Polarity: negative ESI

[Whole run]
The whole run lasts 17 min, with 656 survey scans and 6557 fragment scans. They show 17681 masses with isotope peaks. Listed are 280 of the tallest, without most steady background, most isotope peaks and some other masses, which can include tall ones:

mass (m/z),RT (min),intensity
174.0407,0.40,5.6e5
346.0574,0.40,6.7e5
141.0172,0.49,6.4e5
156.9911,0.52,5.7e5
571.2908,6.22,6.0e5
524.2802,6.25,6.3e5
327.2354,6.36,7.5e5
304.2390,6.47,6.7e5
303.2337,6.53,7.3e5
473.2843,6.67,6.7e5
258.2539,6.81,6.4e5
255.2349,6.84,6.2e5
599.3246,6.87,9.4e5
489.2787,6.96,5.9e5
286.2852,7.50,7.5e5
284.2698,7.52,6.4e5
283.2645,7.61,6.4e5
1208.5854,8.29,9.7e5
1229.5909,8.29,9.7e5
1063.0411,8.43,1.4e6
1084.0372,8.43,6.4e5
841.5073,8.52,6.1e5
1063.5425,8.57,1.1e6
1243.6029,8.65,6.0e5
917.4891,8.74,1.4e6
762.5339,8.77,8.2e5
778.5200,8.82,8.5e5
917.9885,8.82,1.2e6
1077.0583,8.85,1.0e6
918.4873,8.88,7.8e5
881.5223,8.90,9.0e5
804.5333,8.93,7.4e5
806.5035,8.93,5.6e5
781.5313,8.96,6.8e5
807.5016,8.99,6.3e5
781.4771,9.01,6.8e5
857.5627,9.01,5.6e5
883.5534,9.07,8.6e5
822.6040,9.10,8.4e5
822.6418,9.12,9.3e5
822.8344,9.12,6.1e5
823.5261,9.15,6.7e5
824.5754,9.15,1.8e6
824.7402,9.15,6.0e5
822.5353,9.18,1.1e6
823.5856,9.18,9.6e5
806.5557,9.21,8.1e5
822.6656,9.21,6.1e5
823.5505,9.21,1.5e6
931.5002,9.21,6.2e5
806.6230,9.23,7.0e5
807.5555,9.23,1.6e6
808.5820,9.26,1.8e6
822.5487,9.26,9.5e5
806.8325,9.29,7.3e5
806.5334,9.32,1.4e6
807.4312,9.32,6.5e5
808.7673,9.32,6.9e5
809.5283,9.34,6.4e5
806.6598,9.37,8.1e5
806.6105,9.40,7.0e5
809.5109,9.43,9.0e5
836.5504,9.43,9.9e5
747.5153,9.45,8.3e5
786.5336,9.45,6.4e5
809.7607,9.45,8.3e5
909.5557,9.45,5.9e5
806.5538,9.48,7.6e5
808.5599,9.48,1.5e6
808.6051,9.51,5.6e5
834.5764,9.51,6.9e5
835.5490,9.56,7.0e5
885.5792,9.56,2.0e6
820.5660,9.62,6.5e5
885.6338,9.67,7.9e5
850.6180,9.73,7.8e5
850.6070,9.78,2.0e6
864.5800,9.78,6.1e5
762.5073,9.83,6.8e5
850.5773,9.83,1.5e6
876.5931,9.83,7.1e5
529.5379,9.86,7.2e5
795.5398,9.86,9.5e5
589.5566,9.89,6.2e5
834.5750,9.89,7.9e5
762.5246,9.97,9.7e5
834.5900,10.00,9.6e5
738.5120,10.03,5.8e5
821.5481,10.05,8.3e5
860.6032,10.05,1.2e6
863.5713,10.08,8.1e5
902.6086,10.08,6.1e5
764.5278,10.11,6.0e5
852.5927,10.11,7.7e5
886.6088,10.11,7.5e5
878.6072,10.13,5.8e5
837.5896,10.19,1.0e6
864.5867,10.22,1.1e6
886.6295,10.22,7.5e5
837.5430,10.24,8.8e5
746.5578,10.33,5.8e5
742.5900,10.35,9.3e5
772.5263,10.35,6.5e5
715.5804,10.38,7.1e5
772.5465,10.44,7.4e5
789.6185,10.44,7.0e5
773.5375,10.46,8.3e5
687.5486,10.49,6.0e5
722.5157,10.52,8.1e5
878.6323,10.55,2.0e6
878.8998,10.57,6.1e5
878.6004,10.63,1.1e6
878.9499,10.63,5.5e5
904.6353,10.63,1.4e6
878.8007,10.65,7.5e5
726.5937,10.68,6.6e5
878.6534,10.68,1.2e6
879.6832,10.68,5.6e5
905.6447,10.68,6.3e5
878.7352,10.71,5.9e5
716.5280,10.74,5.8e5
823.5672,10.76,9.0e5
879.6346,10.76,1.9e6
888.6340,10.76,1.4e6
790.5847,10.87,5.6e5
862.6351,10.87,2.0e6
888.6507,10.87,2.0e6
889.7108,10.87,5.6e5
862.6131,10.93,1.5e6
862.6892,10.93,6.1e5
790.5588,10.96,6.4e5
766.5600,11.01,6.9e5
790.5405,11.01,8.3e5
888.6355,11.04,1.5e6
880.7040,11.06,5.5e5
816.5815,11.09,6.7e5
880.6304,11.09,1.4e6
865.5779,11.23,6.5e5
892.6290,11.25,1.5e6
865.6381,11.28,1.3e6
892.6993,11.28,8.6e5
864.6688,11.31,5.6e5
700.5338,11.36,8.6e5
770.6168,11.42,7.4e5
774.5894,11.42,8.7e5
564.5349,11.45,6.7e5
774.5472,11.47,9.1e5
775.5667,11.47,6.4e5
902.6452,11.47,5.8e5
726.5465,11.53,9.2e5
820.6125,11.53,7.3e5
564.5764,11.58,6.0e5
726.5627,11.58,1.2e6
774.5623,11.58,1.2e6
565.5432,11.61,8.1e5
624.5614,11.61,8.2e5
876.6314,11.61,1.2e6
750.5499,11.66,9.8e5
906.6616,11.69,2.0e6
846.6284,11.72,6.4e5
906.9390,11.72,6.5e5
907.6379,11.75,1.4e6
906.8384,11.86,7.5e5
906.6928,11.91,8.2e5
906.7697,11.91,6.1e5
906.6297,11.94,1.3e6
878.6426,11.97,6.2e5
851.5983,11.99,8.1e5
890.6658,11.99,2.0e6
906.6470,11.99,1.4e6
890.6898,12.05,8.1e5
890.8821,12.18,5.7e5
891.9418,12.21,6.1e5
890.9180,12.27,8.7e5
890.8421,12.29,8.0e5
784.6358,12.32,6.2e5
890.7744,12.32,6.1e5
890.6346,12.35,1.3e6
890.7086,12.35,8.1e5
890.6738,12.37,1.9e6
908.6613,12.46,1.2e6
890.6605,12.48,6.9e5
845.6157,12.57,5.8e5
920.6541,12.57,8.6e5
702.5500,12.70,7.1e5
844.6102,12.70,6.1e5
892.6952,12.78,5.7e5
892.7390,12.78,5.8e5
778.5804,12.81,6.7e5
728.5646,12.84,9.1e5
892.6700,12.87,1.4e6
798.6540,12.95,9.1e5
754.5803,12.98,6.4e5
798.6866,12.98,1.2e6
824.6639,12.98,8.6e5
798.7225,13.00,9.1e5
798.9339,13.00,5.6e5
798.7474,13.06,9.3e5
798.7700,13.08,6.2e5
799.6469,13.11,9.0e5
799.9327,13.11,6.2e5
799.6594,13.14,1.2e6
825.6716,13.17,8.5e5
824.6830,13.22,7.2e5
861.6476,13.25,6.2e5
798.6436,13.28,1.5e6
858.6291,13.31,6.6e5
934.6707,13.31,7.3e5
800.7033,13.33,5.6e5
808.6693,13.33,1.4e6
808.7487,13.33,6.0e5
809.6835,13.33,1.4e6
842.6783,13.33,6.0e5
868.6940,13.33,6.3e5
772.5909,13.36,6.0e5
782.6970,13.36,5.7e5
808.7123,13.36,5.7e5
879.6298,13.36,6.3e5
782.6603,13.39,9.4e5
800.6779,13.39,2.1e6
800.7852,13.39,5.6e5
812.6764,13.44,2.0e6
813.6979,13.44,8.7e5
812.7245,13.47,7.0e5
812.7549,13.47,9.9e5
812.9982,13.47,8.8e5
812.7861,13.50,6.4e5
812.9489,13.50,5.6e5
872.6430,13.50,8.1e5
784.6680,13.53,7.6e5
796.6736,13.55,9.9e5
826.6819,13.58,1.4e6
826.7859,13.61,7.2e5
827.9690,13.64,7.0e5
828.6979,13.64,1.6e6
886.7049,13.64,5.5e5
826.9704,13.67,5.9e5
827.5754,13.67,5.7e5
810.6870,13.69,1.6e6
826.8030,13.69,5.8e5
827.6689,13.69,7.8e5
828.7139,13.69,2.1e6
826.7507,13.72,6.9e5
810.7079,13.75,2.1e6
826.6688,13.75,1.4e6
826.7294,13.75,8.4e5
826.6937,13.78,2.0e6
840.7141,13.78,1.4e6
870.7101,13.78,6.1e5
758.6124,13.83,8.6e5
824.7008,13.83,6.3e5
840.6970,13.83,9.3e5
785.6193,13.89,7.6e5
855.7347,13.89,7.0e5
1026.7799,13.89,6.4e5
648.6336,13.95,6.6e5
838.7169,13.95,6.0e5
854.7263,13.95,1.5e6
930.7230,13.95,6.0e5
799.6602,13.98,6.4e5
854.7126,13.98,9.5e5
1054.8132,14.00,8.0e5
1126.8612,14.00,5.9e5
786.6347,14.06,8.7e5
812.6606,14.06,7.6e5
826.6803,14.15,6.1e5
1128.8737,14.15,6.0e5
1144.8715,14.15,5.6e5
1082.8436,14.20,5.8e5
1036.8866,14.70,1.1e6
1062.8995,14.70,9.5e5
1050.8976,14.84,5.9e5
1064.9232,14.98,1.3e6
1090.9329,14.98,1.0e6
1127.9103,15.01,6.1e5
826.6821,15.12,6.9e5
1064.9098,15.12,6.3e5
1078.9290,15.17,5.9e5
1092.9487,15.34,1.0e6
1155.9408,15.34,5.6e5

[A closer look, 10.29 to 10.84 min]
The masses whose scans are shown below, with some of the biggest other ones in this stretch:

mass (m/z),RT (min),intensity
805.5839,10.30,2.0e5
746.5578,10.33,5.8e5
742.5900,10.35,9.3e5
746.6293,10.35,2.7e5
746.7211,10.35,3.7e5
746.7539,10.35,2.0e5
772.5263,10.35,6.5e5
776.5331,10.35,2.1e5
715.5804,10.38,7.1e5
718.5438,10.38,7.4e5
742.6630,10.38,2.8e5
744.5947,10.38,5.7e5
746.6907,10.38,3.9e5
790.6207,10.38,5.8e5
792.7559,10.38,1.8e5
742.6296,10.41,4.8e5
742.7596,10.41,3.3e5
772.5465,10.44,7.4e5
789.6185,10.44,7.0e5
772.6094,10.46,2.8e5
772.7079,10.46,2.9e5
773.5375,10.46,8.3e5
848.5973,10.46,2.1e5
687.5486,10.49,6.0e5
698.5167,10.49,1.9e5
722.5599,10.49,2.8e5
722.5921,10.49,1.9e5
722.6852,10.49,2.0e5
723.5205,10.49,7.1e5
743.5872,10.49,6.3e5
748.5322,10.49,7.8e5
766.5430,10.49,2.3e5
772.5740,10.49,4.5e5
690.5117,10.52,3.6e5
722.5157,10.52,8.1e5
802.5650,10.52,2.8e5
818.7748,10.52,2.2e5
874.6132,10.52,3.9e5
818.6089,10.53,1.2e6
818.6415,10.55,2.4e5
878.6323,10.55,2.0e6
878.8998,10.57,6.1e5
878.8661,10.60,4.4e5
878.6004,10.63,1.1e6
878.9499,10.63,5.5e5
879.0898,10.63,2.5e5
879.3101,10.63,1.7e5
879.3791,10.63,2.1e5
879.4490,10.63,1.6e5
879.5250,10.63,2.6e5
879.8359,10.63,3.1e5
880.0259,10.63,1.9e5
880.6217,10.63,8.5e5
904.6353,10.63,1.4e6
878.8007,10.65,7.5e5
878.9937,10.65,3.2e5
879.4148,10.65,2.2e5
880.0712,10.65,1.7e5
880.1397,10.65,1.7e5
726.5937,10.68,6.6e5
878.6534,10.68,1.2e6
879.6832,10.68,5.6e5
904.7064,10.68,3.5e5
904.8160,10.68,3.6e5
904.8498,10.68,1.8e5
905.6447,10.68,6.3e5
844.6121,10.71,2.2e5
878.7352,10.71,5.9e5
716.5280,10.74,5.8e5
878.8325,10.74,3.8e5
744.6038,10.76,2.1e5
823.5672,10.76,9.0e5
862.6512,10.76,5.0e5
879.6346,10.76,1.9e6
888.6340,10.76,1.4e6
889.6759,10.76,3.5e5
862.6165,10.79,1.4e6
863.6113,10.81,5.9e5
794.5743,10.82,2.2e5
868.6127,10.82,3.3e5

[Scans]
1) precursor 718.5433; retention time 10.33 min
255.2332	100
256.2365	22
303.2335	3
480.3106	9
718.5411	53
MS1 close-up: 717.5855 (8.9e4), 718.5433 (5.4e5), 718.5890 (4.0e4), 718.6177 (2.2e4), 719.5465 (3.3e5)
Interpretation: Probably PE 34:0, C39H78NO8P, as [M-H]-. Confidence 0.87.
Fragment ions:
  255.2332: C16H31O2-
  480.3106: C23H47NO7P-
  718.5411: C39H77NO8P- precursor

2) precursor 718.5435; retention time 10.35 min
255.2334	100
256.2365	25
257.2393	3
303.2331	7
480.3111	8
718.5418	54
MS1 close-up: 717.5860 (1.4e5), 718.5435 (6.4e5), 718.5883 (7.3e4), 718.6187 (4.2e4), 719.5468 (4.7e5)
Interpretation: Probably PE 34:0, C39H78NO8P, as [M-H]-. Confidence 0.86.
Fragment ions:
  255.2334: C16H31O2-
  303.2331: C20H31O2-
  480.3111: C23H47NO7P-
  718.5418: C39H77NO8P- precursor

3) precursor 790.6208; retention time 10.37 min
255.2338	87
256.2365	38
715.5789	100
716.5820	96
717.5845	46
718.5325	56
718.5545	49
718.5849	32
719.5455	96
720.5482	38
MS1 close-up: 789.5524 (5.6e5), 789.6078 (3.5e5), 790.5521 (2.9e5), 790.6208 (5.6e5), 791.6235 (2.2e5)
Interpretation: Probably SM 36:1;O2, C41H83N2O6P, as [M+CH3COO]-. The selected precursor is its M+1 isotope peak. Confidence 0.89. The spectrum may be mixed.

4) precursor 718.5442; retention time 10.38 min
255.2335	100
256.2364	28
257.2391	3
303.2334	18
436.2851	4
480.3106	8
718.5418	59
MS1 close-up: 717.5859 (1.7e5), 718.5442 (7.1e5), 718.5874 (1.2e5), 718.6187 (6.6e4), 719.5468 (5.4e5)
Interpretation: Probably PE 34:0, C39H78NO8P, as [M-H]-. Confidence 0.85.
Fragment ions:
  255.2335: C16H31O2-
  303.2334: C20H31O2-
  480.3106: C23H47NO7P-
  718.5418: C39H77NO8P- precursor

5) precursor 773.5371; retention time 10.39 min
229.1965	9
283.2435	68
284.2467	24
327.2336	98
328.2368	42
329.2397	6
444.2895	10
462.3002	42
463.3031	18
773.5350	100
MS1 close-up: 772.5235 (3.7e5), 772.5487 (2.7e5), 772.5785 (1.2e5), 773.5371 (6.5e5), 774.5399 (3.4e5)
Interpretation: A weak lead: PE O-40:8, C45H76NO7P, [M-H]-. The selected precursor is its M+1 isotope peak. Confidence 0.54.

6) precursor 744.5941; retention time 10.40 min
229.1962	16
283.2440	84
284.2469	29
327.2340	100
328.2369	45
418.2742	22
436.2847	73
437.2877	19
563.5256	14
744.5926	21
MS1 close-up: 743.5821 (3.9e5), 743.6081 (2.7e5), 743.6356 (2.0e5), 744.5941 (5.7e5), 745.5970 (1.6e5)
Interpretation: Probably HexCer 36:1;O3, C42H81NO9, as [M-H]-. The selected precursor is its M+2 isotope peak. Confidence 0.74. The spectrum may be mixed.

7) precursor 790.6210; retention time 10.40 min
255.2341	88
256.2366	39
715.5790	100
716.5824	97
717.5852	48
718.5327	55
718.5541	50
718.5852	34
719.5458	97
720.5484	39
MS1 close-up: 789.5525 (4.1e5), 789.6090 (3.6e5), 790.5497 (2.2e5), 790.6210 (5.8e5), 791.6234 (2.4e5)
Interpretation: Probably SM 36:1;O2, C41H83N2O6P, as [M+CH3COO]-. The selected precursor is its M+1 isotope peak. Confidence 0.89.

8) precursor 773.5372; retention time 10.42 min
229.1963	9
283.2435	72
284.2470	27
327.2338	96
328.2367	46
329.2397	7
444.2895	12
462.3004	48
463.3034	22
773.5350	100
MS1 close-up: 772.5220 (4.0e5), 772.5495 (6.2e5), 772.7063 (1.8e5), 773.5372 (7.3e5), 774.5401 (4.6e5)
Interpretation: A weak lead: PE O-40:8, C45H76NO7P, [M-H]-. The selected precursor is its M+1 isotope peak. Confidence 0.52. The spectrum may be mixed.

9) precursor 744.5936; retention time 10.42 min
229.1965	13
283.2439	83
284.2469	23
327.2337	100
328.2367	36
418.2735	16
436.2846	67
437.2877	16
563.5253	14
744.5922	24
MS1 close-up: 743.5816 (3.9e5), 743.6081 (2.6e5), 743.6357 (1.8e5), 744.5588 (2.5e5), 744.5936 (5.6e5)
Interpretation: Probably HexCer 36:1;O3, C42H81NO9, as [M-H]-. The selected precursor is its M+2 isotope peak. Confidence 0.76. The spectrum may be mixed.

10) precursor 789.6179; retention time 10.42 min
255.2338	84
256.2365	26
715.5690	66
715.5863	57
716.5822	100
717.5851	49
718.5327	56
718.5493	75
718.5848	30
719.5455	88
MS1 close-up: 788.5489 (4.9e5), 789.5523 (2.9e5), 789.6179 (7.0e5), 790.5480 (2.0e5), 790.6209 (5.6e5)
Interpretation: Composition C43H86N2O8P-; not identified further. Confidence 0.96.
Fragment ions:
  255.2338: C16H31O2-
  715.5690: C41H80O7P- (C2H6N2O lost)
  718.5327: C39H77NO8P- (C4H9N lost)
  718.5493: C43H77NO5P-
  719.5455: C42H76N2O5P-

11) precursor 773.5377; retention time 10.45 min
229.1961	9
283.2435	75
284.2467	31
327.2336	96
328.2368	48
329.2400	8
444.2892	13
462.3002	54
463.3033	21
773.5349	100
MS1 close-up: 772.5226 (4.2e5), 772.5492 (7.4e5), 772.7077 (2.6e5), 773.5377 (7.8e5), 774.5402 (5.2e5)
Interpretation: A weak lead: PE O-40:8, C45H76NO7P, [M-H]-. The selected precursor is its M+1 isotope peak. Confidence 0.52. The spectrum may be mixed.

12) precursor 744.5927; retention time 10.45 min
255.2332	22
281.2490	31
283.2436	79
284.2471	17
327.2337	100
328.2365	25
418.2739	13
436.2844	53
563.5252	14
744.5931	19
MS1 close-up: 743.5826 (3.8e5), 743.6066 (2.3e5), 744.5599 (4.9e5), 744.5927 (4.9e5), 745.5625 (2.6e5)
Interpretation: Probably HexCer 36:1;O3, C42H81NO9, as [M-H]-. The selected precursor is its M+2 isotope peak. Confidence 0.75. The spectrum may be mixed.

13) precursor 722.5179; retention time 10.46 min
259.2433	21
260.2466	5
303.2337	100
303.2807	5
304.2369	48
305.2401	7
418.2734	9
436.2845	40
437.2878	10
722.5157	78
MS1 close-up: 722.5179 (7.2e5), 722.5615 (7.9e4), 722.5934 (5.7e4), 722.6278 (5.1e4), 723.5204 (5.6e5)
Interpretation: C41H73NO7P-; most likely C41H74NO7P as [M-H]-. No structure assigned. Confidence 0.94. Class: Glycerophospholipids.
Fragment ions:
  259.2433: C19H31-
  303.2337: C20H31O2-
  418.2734: C21H41NO5P-
  436.2845: C21H43NO6P-
  722.5157: C41H73NO7P- precursor

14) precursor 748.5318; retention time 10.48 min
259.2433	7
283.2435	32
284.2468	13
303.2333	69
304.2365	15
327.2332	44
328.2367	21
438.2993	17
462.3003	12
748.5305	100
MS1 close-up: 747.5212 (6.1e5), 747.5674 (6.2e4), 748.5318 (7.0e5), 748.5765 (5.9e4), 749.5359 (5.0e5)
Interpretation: C43H75NO7P-; most likely C43H76NO7P as [M-H]-. No structure assigned. Confidence 0.94.
Fragment ions:
  259.2433: C19H31-
  283.2435: C21H31-
  303.2333: C20H31O2-
  462.3003: C23H45NO6P-
  748.5305: C43H75NO7P- precursor

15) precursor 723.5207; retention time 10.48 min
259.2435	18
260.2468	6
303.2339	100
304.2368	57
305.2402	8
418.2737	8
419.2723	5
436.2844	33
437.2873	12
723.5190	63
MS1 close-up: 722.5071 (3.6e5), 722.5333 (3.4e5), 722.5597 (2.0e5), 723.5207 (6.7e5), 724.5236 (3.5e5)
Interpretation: [M-H]- of PE O-36:5, C41H74NO7P. The selected precursor is its M+1 isotope peak. Confidence 0.91.

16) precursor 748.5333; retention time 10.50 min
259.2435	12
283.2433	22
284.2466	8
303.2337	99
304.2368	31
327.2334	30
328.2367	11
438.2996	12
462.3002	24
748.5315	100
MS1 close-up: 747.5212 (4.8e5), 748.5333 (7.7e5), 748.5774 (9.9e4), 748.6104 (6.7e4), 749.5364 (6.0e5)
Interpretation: C43H75NO7P-; most likely C43H76NO7P as [M-H]-. No structure assigned. Confidence 0.97.
Fragment ions:
  259.2435: C19H31-
  283.2433: C21H31-
  303.2337: C20H31O2-
  462.3002: C23H45NO6P-
  748.5315: C43H75NO7P- precursor

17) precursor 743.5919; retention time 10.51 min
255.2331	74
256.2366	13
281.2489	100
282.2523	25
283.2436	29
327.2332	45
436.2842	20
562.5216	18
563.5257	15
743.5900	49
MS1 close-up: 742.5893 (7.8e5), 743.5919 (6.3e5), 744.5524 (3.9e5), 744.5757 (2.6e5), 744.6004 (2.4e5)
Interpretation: Probably HexCer 36:1;O3, C42H81NO9, as [M-H]-. The selected precursor is its M+1 isotope peak. Confidence 0.77.

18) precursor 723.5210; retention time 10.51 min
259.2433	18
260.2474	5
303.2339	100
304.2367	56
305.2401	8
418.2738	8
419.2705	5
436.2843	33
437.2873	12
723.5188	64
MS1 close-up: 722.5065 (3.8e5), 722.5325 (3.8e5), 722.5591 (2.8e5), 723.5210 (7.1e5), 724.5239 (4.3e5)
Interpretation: [M-H]- of PE O-36:5, C41H74NO7P. The selected precursor is its M+1 isotope peak. Confidence 0.91.

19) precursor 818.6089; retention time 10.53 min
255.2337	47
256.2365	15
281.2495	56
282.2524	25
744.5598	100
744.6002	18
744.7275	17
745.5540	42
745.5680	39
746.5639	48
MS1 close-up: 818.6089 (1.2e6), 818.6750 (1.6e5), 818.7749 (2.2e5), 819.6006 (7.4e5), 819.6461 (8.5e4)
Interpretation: Level 4: C41H82N3O7P | [M+CH3COO]-.
Fragment ions:
  255.2337: C16H31O2-
  281.2495: C18H33O2-
  745.5540: C40H78N2O8P- (C3H7NO lost)

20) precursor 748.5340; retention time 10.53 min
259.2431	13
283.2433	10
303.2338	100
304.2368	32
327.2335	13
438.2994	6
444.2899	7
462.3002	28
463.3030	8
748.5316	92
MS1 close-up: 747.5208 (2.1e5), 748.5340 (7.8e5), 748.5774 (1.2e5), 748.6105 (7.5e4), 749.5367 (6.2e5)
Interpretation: C43H75NO7P-; most likely C43H76NO7P as [M-H]-. No structure assigned. Confidence 0.99.
Fragment ions:
  259.2431: C19H31-
  283.2433: C21H31-
  303.2338: C20H31O2-
  444.2899: C23H43NO5P-
  462.3002: C23H45NO6P-
  748.5316: C43H75NO7P- precursor

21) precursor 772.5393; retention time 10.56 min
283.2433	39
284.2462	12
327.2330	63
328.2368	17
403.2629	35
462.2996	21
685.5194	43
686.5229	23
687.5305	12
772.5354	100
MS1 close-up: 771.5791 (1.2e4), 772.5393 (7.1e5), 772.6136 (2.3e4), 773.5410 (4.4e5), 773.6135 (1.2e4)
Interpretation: A weak lead: PE O-40:8, C45H76NO7P, [M-H]-. A better scan would help confirm this. Confidence 0.52.
Fragment ions:
  283.2433: C21H31-
  686.5229: C42H73NO4P- (C3H2O3 lost)
  772.5354: C45H75NO7P- precursor

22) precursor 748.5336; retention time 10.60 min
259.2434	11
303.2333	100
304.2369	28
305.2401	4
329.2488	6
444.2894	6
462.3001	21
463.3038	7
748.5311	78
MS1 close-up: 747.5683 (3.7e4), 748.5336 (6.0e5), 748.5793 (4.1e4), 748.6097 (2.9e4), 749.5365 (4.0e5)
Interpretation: C43H75NO7P-; most likely C43H76NO7P as [M-H]-. No structure assigned. Confidence 0.99.
Fragment ions:
  259.2434: C19H31-
  303.2333: C20H31O2-
  329.2488: C22H33O2-
  444.2894: C23H43NO5P-
  462.3001: C23H45NO6P-
  748.5311: C43H75NO7P- precursor

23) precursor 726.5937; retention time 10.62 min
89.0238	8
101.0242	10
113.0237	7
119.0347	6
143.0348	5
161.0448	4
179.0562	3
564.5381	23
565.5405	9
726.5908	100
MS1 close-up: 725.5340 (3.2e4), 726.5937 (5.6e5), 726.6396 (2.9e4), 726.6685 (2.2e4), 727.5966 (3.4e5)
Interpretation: C42H80NO8-; most likely C42H81NO8 as [M-H]-. No structure assigned. Confidence 0.93.
Fragment ions:
  89.0238: C3H5O3-
  101.0242: C4H5O3-
  113.0237: C5H5O3-
  119.0347: C4H7O4-
  143.0348: C6H7O4-
  161.0448: C6H9O5-
  179.0562: C6H11O6-
  564.5381: C36H70NO3-
  726.5908: C42H80NO8- precursor

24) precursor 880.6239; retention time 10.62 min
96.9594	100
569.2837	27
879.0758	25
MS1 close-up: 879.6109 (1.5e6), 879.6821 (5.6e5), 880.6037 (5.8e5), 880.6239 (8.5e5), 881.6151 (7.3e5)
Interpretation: A weak lead: SHexCer 40:0;O3, C46H91NO12S, [M-H]-. Confidence 0.53. The spectrum may be mixed.
Fragment ions:
  96.9594: HO4S-

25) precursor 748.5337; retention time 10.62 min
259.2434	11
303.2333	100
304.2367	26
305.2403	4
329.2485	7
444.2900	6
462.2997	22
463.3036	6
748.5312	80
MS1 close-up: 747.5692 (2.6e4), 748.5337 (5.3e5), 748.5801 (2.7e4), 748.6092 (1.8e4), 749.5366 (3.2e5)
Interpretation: C43H75NO7P-; most likely C43H76NO7P as [M-H]-. No structure assigned. Confidence 0.98. Class: Glycerophospholipids.
Fragment ions:
  259.2434: C19H31-
  303.2333: C20H31O2-
  329.2485: C22H33O2-
  444.2900: C23H43NO5P-
  462.2997: C23H45NO6P-
  748.5312: C43H75NO7P- precursor

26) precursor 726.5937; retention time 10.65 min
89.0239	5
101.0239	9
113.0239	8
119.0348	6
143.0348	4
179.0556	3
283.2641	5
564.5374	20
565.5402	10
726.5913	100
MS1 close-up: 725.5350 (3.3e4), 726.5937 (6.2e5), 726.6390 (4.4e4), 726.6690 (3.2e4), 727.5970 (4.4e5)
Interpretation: C42H80NO8-; most likely C42H81NO8 as [M-H]-. No structure assigned. Confidence 0.93. Class: Sphingolipids.
Fragment ions:
  89.0239: C3H5O3-
  101.0239: C4H5O3-
  113.0239: C5H5O3-
  119.0348: C4H7O4-
  143.0348: C6H7O4-
  179.0556: C6H11O6-
  283.2641: C18H35O2-
  564.5374: C36H70NO3-
  726.5913: C42H80NO8- precursor

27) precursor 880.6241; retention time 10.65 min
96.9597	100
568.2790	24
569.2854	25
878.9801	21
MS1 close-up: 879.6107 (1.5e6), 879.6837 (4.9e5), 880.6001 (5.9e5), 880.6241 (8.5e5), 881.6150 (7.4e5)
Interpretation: A weak lead: SHexCer 40:0;O3, C46H91NO12S, [M-H]-. Confidence 0.53. The spectrum may be mixed.
Fragment ions:
  96.9597: HO4S-
  568.2790: C25H46NO11S-

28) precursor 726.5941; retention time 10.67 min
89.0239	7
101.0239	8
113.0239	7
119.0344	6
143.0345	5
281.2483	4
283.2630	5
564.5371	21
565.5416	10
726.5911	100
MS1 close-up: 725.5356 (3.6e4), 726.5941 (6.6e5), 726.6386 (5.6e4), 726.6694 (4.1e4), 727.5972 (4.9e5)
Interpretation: C42H80NO8-; most likely C42H81NO8 as [M-H]-. No structure assigned. Confidence 0.93. Class: Sphingolipids.
Fragment ions:
  89.0239: C3H5O3-
  101.0239: C4H5O3-
  113.0239: C5H5O3-
  119.0344: C4H7O4-
  143.0345: C6H7O4-
  281.2483: C18H33O2-
  283.2630: C18H35O2-
  564.5371: C36H70NO3-
  726.5911: C42H80NO8- precursor

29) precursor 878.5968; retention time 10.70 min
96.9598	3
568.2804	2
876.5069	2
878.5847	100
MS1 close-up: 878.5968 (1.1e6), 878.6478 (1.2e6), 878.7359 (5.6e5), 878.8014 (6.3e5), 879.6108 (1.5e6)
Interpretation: Ion formula probably C49H85NO10P-. The spectrum may be mixed.

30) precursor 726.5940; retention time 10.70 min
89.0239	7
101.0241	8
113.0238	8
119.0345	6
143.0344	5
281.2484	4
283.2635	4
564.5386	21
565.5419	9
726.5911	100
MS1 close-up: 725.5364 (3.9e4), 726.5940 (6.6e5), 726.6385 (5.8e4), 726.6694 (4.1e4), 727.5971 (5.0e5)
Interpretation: C42H80NO8-; most likely C42H81NO8 as [M-H]-. No structure assigned. Confidence 0.93.
Fragment ions:
  89.0239: C3H5O3-
  101.0241: C4H5O3-
  113.0238: C5H5O3-
  119.0345: C4H7O4-
  143.0344: C6H7O4-
  281.2484: C18H33O2-
  283.2635: C18H35O2-
  564.5386: C36H70NO3-
  726.5911: C42H80NO8- precursor

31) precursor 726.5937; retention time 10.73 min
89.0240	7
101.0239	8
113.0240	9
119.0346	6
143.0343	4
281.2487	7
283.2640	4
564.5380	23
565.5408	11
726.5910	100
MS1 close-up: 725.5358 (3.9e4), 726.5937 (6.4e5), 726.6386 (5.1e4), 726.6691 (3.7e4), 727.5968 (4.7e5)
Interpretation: C42H80NO8-; most likely C42H81NO8 as [M-H]-. No structure assigned. Confidence 0.93.
Fragment ions:
  89.0240: C3H5O3-
  101.0239: C4H5O3-
  113.0240: C5H5O3-
  119.0346: C4H7O4-
  143.0343: C6H7O4-
  281.2487: C18H33O2-
  283.2640: C18H35O2-
  564.5380: C36H70NO3-
  726.5910: C42H80NO8- precursor

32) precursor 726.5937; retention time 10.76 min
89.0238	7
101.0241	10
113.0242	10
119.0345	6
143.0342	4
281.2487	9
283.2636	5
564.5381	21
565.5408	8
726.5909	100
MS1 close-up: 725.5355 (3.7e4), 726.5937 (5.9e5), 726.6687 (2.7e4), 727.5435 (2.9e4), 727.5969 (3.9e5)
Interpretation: C42H80NO8-; most likely C42H81NO8 as [M-H]-. No structure assigned. Confidence 0.92. Class: Sphingolipids.
Fragment ions:
  89.0238: C3H5O3-
  101.0241: C4H5O3-
  113.0242: C5H5O3-
  119.0345: C4H7O4-
  143.0342: C6H7O4-
  281.2487: C18H33O2-
  283.2636: C18H35O2-
  564.5381: C36H70NO3-
  726.5909: C42H80NO8- precursor

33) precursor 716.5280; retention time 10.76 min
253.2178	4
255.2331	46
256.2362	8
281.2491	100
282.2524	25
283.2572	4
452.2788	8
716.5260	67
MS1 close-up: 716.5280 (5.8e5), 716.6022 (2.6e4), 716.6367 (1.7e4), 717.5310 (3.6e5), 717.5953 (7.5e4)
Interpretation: Lipid: PE 16:0_18:1 (C39H76NO8P, [M-H]-). Double-bond positions are not determined.
Fragment ions:
  253.2178: C16H29O2-
  255.2331: C16H31O2-
  281.2491: C18H33O2-
  452.2788: C21H43NO7P-
  716.5260: C39H75NO8P- precursor

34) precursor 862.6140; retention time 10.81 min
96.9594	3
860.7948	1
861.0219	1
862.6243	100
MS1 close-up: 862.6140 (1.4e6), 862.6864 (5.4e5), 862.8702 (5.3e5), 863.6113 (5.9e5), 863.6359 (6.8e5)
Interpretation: A weak lead: SHexCer 40:1;O2, C46H89NO11S, [M-H]-. Confidence 0.52. The spectrum may be mixed.
Fragment ions:
  96.9594: HO4S-

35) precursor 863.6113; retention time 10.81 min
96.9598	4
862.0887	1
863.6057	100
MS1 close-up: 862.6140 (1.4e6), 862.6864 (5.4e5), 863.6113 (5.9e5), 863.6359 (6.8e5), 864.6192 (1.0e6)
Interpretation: Probably SHexCer 40:1;O2, C46H89NO11S, as [M-H]-. The selected precursor is its M+1 isotope peak. Confidence 0.72. The spectrum may be mixed.

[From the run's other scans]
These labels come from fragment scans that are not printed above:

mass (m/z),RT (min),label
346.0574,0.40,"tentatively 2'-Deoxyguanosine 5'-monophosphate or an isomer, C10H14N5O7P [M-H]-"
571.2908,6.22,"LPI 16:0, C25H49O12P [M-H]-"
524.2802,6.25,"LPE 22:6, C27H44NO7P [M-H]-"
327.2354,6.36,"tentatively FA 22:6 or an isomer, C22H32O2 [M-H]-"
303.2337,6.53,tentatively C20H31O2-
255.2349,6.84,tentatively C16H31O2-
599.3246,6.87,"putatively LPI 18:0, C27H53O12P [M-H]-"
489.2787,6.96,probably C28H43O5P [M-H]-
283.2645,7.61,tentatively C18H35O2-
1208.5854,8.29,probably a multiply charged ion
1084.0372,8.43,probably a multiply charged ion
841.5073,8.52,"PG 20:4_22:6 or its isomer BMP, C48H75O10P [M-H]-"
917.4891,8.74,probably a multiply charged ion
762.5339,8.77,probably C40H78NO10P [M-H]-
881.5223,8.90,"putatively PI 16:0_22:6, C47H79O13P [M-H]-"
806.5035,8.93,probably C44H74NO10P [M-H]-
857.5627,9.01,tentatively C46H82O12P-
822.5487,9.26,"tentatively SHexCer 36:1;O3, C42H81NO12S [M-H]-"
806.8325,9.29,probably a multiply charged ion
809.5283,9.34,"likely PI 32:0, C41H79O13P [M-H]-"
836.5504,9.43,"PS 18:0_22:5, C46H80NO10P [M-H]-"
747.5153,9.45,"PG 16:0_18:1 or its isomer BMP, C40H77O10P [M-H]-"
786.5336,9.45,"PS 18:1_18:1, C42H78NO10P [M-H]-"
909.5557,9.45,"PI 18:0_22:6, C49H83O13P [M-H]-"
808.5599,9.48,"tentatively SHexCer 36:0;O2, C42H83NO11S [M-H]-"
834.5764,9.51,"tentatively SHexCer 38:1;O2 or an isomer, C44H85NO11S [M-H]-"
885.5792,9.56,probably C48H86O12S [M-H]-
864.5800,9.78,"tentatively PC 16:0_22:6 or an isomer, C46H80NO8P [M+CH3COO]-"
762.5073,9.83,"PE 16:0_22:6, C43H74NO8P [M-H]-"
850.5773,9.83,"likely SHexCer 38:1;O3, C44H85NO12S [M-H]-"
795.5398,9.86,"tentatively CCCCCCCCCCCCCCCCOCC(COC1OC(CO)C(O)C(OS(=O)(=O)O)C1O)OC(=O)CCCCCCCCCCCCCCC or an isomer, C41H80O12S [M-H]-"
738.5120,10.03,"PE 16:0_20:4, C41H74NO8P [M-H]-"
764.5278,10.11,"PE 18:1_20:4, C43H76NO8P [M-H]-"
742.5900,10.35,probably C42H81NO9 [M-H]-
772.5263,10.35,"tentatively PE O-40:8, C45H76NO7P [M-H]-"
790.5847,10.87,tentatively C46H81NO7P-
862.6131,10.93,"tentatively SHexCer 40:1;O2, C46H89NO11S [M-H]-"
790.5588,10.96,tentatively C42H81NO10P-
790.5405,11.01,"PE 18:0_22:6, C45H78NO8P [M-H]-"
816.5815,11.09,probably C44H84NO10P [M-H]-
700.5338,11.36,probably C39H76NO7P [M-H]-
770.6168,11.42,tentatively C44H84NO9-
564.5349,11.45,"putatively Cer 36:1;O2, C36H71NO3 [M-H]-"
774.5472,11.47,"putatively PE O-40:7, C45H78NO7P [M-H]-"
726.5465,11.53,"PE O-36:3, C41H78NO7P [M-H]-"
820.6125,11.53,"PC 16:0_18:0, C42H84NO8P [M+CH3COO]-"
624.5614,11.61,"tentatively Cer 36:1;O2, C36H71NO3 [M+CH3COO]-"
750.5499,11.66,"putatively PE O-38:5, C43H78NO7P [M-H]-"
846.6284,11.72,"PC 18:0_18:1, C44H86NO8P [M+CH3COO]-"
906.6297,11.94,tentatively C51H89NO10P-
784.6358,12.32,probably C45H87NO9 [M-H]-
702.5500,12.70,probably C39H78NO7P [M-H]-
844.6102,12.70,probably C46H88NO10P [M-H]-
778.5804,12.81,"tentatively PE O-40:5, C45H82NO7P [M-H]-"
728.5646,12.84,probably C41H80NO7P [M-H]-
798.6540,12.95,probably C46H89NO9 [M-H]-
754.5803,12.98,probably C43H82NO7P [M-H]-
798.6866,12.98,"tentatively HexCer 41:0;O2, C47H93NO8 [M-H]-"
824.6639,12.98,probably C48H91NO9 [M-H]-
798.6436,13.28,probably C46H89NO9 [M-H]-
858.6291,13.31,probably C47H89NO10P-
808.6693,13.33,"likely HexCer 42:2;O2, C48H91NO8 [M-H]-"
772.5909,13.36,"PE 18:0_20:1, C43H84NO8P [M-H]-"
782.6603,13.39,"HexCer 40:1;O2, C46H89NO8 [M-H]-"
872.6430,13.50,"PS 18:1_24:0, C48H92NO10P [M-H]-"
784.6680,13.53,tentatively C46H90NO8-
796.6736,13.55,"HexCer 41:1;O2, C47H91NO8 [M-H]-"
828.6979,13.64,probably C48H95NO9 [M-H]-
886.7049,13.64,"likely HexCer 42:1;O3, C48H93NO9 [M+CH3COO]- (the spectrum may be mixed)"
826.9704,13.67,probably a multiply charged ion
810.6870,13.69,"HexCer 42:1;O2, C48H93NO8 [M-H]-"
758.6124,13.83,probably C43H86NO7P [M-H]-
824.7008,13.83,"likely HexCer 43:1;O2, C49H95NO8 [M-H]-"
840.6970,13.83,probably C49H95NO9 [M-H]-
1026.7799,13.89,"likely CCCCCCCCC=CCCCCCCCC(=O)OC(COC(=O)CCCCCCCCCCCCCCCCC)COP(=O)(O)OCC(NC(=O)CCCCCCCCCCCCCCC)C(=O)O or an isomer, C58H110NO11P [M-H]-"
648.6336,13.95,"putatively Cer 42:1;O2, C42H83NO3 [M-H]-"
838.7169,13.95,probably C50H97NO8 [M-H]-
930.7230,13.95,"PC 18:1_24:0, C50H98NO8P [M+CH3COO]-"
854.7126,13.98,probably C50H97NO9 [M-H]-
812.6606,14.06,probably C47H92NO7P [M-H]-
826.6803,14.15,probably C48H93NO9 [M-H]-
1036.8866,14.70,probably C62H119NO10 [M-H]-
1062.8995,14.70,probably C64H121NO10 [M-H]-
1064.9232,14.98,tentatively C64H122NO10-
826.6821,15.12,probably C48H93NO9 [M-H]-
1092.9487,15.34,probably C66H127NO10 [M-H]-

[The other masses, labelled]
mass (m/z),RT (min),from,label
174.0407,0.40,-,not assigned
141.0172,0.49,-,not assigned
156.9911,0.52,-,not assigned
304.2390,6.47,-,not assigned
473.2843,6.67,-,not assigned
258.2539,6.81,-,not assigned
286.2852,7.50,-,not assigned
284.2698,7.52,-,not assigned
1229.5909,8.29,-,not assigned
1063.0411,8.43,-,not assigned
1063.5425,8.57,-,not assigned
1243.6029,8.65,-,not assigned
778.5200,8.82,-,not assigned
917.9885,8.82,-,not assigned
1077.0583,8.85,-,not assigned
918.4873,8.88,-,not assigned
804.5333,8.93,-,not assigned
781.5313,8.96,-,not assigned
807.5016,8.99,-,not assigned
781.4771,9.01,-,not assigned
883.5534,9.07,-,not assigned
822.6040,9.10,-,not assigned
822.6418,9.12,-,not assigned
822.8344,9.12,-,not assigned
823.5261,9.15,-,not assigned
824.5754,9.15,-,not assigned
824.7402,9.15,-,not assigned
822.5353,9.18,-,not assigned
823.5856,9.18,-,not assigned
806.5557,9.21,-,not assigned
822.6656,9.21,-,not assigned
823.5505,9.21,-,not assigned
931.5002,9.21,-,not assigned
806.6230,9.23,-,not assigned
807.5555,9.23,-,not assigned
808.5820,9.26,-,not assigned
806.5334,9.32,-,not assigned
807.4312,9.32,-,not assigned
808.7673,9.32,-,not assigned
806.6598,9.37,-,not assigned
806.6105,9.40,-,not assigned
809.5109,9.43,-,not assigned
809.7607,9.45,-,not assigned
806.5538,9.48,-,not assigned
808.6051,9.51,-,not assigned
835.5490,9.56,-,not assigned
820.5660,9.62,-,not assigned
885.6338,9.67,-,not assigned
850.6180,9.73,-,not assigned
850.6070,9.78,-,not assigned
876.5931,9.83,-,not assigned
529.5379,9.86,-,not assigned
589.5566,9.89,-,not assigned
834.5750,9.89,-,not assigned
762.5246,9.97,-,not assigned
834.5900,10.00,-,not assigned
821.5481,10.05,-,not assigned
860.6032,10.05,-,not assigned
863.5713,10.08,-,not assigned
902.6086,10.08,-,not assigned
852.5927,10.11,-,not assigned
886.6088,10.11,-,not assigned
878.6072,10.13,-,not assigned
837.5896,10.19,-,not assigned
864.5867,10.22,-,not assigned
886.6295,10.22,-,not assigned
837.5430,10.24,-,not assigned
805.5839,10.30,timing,probably [M+NO3]- of the molecule that gives 742.5900 (C42H81NO9)
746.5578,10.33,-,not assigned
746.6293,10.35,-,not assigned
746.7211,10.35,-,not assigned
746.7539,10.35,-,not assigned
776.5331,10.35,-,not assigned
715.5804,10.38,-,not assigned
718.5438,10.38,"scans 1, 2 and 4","likely PE 34:0, C39H78NO8P [M-H]-"
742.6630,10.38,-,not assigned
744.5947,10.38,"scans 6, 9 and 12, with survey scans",probably an isotope peak of 742.5900
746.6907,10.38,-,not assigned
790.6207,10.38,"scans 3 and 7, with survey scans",probably an isotope peak of 789.6185
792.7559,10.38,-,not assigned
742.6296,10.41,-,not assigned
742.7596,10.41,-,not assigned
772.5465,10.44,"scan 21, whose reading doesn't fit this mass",not assigned
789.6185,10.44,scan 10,C43H86N2O8P-
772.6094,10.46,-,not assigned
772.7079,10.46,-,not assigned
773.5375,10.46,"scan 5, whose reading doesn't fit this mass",not assigned
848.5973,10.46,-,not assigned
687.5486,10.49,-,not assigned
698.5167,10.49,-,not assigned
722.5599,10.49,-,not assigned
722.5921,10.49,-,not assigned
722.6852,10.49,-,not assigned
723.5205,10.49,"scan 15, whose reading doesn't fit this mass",not assigned
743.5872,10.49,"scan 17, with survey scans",probably an isotope peak of 742.5900
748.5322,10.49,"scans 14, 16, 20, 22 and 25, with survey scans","probably an isotope peak of 746.5242, and not the ion that its scan alone suggests"
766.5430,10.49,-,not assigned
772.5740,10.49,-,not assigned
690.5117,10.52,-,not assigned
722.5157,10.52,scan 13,probably C41H74NO7P [M-H]-
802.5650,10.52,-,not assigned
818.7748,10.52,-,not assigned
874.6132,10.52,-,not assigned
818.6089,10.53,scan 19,probably C41H82N3O7P [M+CH3COO]-
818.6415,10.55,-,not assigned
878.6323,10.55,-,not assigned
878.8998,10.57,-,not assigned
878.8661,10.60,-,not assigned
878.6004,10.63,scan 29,tentatively C49H85NO10P- (the spectrum may be mixed)
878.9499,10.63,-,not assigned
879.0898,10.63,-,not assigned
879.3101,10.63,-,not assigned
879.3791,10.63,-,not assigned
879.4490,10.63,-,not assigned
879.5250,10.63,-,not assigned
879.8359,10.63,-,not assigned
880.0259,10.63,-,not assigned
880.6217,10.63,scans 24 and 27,"tentatively SHexCer 40:0;O3, C46H91NO12S [M-H]- (the spectrum may be mixed)"
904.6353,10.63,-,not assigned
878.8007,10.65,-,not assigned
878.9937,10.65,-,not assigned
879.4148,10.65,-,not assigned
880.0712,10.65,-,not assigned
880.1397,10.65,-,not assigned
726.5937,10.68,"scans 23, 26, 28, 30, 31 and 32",probably C42H81NO8 [M-H]-
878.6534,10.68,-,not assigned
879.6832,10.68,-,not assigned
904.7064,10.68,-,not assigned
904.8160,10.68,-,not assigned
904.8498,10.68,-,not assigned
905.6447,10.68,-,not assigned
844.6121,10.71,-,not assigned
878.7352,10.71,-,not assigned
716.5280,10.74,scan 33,"PE 16:0_18:1, C39H76NO8P [M-H]-"
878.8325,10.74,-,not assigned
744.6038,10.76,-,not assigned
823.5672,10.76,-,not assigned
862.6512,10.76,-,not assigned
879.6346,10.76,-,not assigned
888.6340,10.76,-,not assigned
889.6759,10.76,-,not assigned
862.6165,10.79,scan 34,"tentatively SHexCer 40:1;O2, C46H89NO11S [M-H]- (the spectrum may be mixed)"
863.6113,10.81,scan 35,perhaps an isotope peak of C46H88NO11S-
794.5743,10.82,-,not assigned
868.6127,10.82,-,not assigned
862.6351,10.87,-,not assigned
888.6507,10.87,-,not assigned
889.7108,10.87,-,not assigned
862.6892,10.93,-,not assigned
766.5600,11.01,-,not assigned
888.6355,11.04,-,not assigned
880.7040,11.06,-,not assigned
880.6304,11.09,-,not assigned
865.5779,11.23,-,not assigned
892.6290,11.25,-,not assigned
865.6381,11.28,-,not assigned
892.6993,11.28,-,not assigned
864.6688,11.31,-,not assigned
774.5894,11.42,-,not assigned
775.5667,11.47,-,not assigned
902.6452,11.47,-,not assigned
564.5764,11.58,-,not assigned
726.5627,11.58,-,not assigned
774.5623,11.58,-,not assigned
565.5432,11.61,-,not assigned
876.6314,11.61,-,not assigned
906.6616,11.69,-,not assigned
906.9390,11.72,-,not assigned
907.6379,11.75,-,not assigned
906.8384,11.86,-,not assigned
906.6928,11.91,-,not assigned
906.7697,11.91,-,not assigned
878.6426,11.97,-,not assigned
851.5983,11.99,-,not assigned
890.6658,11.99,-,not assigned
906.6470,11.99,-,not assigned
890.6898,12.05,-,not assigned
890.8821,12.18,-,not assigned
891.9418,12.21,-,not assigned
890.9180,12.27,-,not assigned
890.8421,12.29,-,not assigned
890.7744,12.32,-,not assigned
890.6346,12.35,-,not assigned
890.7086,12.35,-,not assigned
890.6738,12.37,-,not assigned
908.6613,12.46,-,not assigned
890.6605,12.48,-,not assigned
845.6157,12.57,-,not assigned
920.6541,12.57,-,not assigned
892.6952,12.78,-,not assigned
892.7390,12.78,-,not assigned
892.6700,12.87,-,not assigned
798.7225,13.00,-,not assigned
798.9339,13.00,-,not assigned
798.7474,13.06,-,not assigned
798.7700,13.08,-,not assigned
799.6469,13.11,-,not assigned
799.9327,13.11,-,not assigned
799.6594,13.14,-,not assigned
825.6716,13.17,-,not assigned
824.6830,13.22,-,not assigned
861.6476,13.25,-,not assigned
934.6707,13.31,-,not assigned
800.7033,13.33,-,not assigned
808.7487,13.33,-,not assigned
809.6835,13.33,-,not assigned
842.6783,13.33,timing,probably [M+CH3COO]- of the molecule that gives 782.6603 (HexCer 40:1;O2)
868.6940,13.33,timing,probably [M+CH3COO]- of the molecule that gives 808.6693 (likely HexCer 42:2;O2)
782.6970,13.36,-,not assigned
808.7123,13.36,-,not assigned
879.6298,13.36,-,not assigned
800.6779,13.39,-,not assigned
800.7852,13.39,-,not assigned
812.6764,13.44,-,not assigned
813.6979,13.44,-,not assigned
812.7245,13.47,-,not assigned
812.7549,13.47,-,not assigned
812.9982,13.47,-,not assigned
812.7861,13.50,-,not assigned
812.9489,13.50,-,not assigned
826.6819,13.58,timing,probably [M-H]- of the molecule that gives 886.7049 (likely HexCer 42:1;O3)
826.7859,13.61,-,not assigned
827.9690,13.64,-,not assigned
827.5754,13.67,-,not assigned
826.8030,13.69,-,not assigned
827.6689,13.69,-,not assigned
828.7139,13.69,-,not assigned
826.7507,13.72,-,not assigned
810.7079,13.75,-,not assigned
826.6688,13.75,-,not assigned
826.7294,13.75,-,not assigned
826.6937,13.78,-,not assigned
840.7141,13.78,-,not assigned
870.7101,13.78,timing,probably [M+CH3COO]- of the molecule that gives 810.6870 (HexCer 42:1;O2)
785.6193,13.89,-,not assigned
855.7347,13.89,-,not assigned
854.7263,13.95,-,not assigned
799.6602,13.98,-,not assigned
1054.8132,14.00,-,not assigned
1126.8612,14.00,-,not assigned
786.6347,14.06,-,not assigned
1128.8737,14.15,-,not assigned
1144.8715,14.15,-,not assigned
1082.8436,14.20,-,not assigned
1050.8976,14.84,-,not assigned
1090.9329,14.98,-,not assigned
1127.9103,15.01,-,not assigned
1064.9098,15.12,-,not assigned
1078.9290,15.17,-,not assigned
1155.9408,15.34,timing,probably [M+NO3]- of the molecule that gives 1092.9487 (C66H127NO10)

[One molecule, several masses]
- At 10.35 min, 2 masses probably come from one molecule, C42H81NO9: 742.5900 [M-H]- and 805.5839 [M+NO3]-.
- At 13.33 min, 2 masses probably come from one molecule, likely HexCer 42:2;O2 (C48H91NO8): 808.6693 [M-H]- and 868.6940 [M+CH3COO]-.
- At 13.39 min, 2 masses probably come from one molecule, HexCer 40:1;O2 (C46H89NO8): 782.6603 [M-H]- and 842.6783 [M+CH3COO]-.
- At 13.64 min, 2 masses probably come from one molecule, likely HexCer 42:1;O3 (C48H93NO9): 886.7049 [M+CH3COO]- and 826.6819 [M-H]-.
- At 13.69 min, 2 masses probably come from one molecule, HexCer 42:1;O2 (C48H93NO8): 810.6870 [M-H]- and 870.7101 [M+CH3COO]-.
- At 15.34 min, 2 masses probably come from one molecule, C66H127NO10: 1092.9487 [M-H]- and 1155.9408 [M+NO3]-.